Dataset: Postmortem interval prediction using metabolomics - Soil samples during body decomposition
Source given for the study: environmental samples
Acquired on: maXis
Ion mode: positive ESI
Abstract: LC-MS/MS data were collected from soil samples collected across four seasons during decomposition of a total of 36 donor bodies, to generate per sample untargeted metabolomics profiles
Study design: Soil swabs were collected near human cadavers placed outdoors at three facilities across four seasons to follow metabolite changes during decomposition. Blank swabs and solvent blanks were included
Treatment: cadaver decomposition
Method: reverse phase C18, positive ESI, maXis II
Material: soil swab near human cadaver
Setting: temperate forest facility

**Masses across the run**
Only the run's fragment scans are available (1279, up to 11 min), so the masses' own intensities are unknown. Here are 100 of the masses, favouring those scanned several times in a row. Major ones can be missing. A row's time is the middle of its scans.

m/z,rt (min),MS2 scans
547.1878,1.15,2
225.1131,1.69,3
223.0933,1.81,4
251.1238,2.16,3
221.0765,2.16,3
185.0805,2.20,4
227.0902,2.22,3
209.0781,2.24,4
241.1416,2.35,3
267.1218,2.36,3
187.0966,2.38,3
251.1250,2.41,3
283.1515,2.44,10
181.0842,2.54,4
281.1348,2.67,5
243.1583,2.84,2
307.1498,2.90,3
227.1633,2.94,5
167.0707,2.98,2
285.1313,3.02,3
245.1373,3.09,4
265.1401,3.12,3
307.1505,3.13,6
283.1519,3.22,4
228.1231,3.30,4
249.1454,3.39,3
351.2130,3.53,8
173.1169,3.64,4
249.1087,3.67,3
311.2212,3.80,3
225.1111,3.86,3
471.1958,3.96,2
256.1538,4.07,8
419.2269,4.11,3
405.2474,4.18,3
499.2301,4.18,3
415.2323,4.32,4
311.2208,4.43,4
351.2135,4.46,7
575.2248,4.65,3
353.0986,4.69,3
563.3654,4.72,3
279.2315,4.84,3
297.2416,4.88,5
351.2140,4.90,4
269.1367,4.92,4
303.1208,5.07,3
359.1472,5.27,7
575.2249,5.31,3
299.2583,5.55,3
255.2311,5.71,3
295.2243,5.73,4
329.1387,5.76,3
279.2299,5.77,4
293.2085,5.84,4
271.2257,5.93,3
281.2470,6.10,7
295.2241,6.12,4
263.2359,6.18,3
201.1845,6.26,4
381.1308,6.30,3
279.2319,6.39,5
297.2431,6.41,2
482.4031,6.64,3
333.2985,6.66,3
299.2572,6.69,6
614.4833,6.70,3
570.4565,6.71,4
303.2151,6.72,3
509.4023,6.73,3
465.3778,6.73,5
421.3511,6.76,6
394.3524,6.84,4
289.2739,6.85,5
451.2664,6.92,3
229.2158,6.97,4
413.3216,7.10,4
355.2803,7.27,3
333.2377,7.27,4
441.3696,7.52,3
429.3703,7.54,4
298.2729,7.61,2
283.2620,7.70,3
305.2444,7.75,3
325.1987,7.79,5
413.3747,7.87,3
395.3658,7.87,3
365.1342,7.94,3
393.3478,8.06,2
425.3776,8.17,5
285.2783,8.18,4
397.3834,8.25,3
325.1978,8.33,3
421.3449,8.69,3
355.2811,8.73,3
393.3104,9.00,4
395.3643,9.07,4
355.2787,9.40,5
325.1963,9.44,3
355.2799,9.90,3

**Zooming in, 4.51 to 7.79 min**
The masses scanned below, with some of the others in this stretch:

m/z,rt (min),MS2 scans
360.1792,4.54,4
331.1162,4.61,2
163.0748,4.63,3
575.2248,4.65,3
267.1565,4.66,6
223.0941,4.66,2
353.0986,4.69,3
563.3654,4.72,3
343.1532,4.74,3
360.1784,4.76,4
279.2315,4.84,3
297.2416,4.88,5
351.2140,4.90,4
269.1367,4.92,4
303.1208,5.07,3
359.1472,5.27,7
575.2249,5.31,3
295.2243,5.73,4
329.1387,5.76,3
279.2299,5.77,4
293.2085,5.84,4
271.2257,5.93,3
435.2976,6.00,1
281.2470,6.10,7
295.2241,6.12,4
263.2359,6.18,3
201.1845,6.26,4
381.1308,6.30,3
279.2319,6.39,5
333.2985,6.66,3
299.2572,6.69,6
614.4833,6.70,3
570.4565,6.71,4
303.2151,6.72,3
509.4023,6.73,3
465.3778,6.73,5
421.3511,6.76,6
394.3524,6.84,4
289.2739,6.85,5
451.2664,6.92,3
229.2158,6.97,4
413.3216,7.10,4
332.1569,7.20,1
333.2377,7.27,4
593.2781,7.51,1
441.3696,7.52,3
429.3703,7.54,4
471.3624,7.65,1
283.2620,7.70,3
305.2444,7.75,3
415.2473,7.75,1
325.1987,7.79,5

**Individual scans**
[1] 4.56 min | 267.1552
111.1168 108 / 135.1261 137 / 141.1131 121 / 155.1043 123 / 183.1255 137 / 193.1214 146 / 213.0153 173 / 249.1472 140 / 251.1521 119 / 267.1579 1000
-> Best ion formula, uncertain: C15H23O4+. This scan alone may not settle the call.

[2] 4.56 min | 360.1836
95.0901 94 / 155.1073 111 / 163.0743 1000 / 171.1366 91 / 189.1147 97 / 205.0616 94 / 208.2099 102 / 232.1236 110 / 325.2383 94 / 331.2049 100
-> Best ion formula, uncertain: C20H26NO5+. This scan alone may not settle the call.
Annotated peaks: 155.1073: C9H15O2+; 163.0743: C10H11O2+ (C10H15NO3 lost); 171.1366: C10H19O2+ (C10H7NO3 lost)

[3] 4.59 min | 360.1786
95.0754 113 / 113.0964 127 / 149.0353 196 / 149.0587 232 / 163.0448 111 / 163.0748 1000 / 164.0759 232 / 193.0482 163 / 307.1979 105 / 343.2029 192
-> Best ion formula, uncertain: C20H26NO5+.
Annotated peaks: 113.0964: C7H13O+; 149.0587: C9H9O2+; 163.0748: C10H11O2+ (C10H15NO3 lost); 193.0482: C10H9O4+ (C10H17NO lost)

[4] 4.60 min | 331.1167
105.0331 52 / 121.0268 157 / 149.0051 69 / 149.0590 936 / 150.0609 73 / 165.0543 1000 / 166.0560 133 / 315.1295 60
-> C18H19O6+; most likely C18H18O6 as [M+H]+. No structure assigned. Class: Benzene and substituted derivatives. This scan alone may not settle the call.
Candidates for C18H18O6 [M+H]+, with the chance of each: 0.07 O=C(OCCOCCOC(=O)c1ccc(O)cc1)c1ccccc1 (in silico); 0.04 O=C(OCCOCCOC(=O)c1ccccc1O)c1ccccc1 (in silico); 0.89 none of these
Annotated peaks: 105.0331: C7H5O+; 121.0268: C7H5O2+; 149.0590: C9H9O2+ (C9H10O4 lost); 165.0543: C9H9O3+ (C9H10O3 lost)

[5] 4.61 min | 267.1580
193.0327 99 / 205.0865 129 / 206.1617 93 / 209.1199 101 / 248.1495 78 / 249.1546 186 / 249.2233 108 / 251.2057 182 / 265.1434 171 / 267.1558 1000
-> Best ion formula, uncertain: C15H23O4+. This scan alone may not settle the call.

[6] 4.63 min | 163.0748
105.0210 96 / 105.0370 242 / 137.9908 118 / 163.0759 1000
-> Best ion formula, uncertain: C10H11O2+.

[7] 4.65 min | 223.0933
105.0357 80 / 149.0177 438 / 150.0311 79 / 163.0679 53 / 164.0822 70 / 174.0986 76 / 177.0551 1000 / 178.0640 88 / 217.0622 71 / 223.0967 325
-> Tentatively Diethyl phthalate, CCOC(=O)c1ccccc1C(=O)OCC (C12H14O4, [M+H]+). This scan alone may not settle the call.
Candidates for C12H14O4 [M+H]+, with the chance of each: 0.69 Diethyl phthalate, CCOC(=O)c1ccccc1C(=O)OCC; 0.05 3,3-diethoxy-2-benzofuran-1-one, CCOC1(OCC)OC(=O)c2ccccc21; 0.26 none of these
Annotated peaks: 177.0551: C10H9O3+ (C2H6O lost); 223.0967: C12H15O4+ (precursor)

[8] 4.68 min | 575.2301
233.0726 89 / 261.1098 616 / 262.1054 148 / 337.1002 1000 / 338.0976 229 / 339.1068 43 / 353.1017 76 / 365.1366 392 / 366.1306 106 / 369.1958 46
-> C31H36NaO9+; most likely C31H36O9 as [M+Na]+. No structure assigned. This scan alone may not settle the call.

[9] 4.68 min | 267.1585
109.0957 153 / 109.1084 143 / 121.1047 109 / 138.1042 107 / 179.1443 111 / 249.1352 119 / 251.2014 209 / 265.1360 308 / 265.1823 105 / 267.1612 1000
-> Best ion formula, uncertain: C15H23O4+. This scan alone may not settle the call.

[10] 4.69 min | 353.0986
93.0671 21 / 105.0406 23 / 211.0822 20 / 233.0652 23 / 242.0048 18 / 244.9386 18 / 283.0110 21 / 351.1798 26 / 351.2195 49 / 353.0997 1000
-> Appears at about the same time as scan 4, and the two masses fit one molecule, C18H18O6, as [M+H]+ there and [M+Na]+ here. So this ion is probably C18H18NaO6+.

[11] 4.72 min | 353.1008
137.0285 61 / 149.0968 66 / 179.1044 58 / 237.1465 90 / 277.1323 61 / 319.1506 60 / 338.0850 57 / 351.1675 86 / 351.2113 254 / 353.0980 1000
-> Elutes with scan 4, and together they fit one molecule, C18H18O6, as [M+H]+ there and [M+Na]+ here. That would make the ion C18H18NaO6+.

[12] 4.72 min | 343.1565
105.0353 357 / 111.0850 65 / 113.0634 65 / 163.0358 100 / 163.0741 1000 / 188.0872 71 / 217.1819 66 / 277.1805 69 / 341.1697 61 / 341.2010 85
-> Likely Di(propylene glycol) dibenzoate, CC(COCC(C)OC(=O)c1ccccc1)OC(=O)c1ccccc1 or a close isomer (C20H22O5, [M+H]+). This scan alone may not settle the call.
Candidates for C20H22O5 [M+H]+, with the chance of each: 0.38 Di(propylene glycol) dibenzoate, CC(COCC(C)OC(=O)c1ccccc1)OC(=O)c1ccccc1; 0.10 2-(2-benzoyloxypropoxy)propyl benzoate, CC(COC(=O)c1ccccc1)OCC(C)OC(=O)c1ccccc1; 0.04 3-(3-benzoyloxypropoxy)propyl benzoate, O=C(OCCCOCCCOC(=O)c1ccccc1)c1ccccc1; 0.48 none of these
Annotated peaks: 105.0353: C7H5O+; 163.0741: C10H11O2+ (C10H12O3 lost)

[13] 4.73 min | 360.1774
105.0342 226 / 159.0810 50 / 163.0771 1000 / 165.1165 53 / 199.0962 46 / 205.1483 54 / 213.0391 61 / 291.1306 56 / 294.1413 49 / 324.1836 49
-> Best ion formula, uncertain: C20H26NO5+.
Annotated peaks: 105.0342: C7H5O+; 159.0810: C11H11O+; 163.0771: C10H11O2+ (C10H15NO3 lost); 199.0962: C10H15O4+ (C10H11NO lost)

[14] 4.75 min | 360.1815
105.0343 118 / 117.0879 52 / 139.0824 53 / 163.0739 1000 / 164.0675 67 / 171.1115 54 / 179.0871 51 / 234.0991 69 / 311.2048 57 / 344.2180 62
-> Tentatively Di(propylene glycol) dibenzoate, CC(COCC(C)OC(=O)c1ccccc1)OC(=O)c1ccccc1 (C20H22O5, [M+NH4]+). This scan alone may not settle the call.
Candidates for C20H22O5 [M+NH4]+, with the chance of each: 0.56 Di(propylene glycol) dibenzoate, CC(COCC(C)OC(=O)c1ccccc1)OC(=O)c1ccccc1; 0.10 2-(2-benzoyloxypropoxy)propyl benzoate, CC(COC(=O)c1ccccc1)OCC(C)OC(=O)c1ccccc1; 0.05 2-(1-benzoyloxypropan-2-yloxy)propyl benzoate, CC(COC(=O)c1ccccc1)OC(C)COC(=O)c1ccccc1; 0.04 3-(3-benzoyloxypropoxy)propyl benzoate, O=C(OCCCOCCCOC(=O)c1ccccc1)c1ccccc1; 0.25 none of these
Annotated peaks: 105.0343: C7H5O+; 163.0739: C10H11O2+ (C10H15NO3 lost); 179.0871: C14H11+ (C6H15NO5 lost)

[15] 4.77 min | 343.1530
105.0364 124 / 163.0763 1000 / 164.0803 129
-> Likely Di(propylene glycol) dibenzoate, CC(COCC(C)OC(=O)c1ccccc1)OC(=O)c1ccccc1 or a close isomer (C20H22O5, [M+H]+). This scan alone may not settle the call.
Candidates for C20H22O5 [M+H]+, with the chance of each: 0.38 Di(propylene glycol) dibenzoate, CC(COCC(C)OC(=O)c1ccccc1)OC(=O)c1ccccc1; 0.10 2-(2-benzoyloxypropoxy)propyl benzoate, CC(COC(=O)c1ccccc1)OCC(C)OC(=O)c1ccccc1; 0.04 3-(3-benzoyloxypropoxy)propyl benzoate, O=C(OCCCOCCCOC(=O)c1ccccc1)c1ccccc1; 0.48 none of these
Annotated peaks: 163.0763: C10H11O2+ (C10H12O3 lost)

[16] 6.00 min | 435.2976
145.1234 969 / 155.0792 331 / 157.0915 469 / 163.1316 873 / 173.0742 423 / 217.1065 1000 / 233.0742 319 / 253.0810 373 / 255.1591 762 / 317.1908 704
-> The ion is C22H43O8+. This scan alone may not settle the call. Much of the strong signal is not assigned to this ion.

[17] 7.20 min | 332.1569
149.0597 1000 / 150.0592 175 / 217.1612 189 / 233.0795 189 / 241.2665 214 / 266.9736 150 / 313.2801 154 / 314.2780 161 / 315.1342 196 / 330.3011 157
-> Tentative formulas, best first: C17H22N3O4+, score 0.35. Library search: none.

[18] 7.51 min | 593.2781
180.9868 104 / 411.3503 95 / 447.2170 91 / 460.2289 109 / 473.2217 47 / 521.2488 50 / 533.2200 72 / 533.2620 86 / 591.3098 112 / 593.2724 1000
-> Neutral losses: C2H4O2 to 533.2620, C6H10O4 to 447.2170. No formula scored well. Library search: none.

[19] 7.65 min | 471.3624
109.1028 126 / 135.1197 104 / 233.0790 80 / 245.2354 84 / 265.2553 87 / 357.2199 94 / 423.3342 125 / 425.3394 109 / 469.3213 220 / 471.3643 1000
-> Low-mass fragments fit 109.1028 C8H13+. No formula scored well. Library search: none.

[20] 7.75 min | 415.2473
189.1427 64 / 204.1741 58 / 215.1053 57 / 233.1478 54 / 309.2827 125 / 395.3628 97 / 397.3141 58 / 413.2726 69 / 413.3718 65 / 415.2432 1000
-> No formula scored well. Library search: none.

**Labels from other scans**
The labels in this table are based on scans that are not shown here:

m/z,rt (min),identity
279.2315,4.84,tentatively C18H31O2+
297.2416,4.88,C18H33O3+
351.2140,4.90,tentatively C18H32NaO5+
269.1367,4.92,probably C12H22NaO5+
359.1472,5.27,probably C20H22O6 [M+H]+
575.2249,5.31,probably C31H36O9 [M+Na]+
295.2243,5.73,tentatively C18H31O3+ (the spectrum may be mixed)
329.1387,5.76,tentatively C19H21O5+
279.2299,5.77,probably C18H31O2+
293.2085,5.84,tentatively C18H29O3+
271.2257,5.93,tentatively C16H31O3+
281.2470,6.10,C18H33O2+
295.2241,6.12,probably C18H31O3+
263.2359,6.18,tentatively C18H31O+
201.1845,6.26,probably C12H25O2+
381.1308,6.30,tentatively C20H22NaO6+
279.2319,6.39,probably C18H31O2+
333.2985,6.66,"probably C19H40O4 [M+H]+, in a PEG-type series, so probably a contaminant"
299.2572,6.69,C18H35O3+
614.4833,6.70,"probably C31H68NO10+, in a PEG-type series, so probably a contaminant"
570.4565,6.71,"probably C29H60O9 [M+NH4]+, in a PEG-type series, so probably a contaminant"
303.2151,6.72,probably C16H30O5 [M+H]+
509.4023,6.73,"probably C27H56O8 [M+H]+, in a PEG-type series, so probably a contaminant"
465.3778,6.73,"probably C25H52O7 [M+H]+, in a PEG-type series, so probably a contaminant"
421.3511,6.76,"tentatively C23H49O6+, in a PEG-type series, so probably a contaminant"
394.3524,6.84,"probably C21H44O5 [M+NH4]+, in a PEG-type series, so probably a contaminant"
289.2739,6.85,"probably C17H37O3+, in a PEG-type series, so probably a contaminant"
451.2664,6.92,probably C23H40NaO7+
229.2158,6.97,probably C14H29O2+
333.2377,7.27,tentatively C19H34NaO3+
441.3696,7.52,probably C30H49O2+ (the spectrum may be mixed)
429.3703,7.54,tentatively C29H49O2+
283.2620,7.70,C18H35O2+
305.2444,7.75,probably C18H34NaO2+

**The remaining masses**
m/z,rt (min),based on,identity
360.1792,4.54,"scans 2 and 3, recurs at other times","tentatively C20H26NO5+ (perhaps background, or a peak's tail)"
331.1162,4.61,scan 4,probably C18H18O6 [M+H]+
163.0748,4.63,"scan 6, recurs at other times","tentatively C10H11O2+ (perhaps background, or a peak's tail)"
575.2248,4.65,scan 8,probably C31H36O9 [M+Na]+
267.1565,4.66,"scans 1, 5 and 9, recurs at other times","tentatively C15H23O4+ (perhaps background, or a peak's tail)"
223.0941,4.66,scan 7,"tentatively Diethyl phthalate, C12H14O4 [M+H]+, usually a lab contaminant"
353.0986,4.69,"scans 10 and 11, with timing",probably [M+Na]+ of the molecule that gives 331.1162 (C18H18O6)
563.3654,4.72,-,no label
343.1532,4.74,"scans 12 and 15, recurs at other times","likely Di(propylene glycol) dibenzoate or an isomer, C20H22O5 [M+H]+, usually a lab contaminant (perhaps background, or a peak's tail)"
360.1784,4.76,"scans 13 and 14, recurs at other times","tentatively Di(propylene glycol) dibenzoate, C20H22O5 [M+NH4]+, usually a lab contaminant (perhaps background, or a peak's tail)"
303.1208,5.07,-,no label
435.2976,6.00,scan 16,probably C22H43O8+ (the spectrum may be mixed)
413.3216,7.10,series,"likely a PEG-type polymer or detergent, one of a series with steps of C2H4O"
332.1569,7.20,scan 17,no label
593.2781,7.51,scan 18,no label
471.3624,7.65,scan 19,no label
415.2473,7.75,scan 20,no label
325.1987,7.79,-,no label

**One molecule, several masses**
- At 4.61 min, 2 masses probably come from one molecule, C18H18O6: 331.1162 [M+H]+ and 353.0986 [M+Na]+.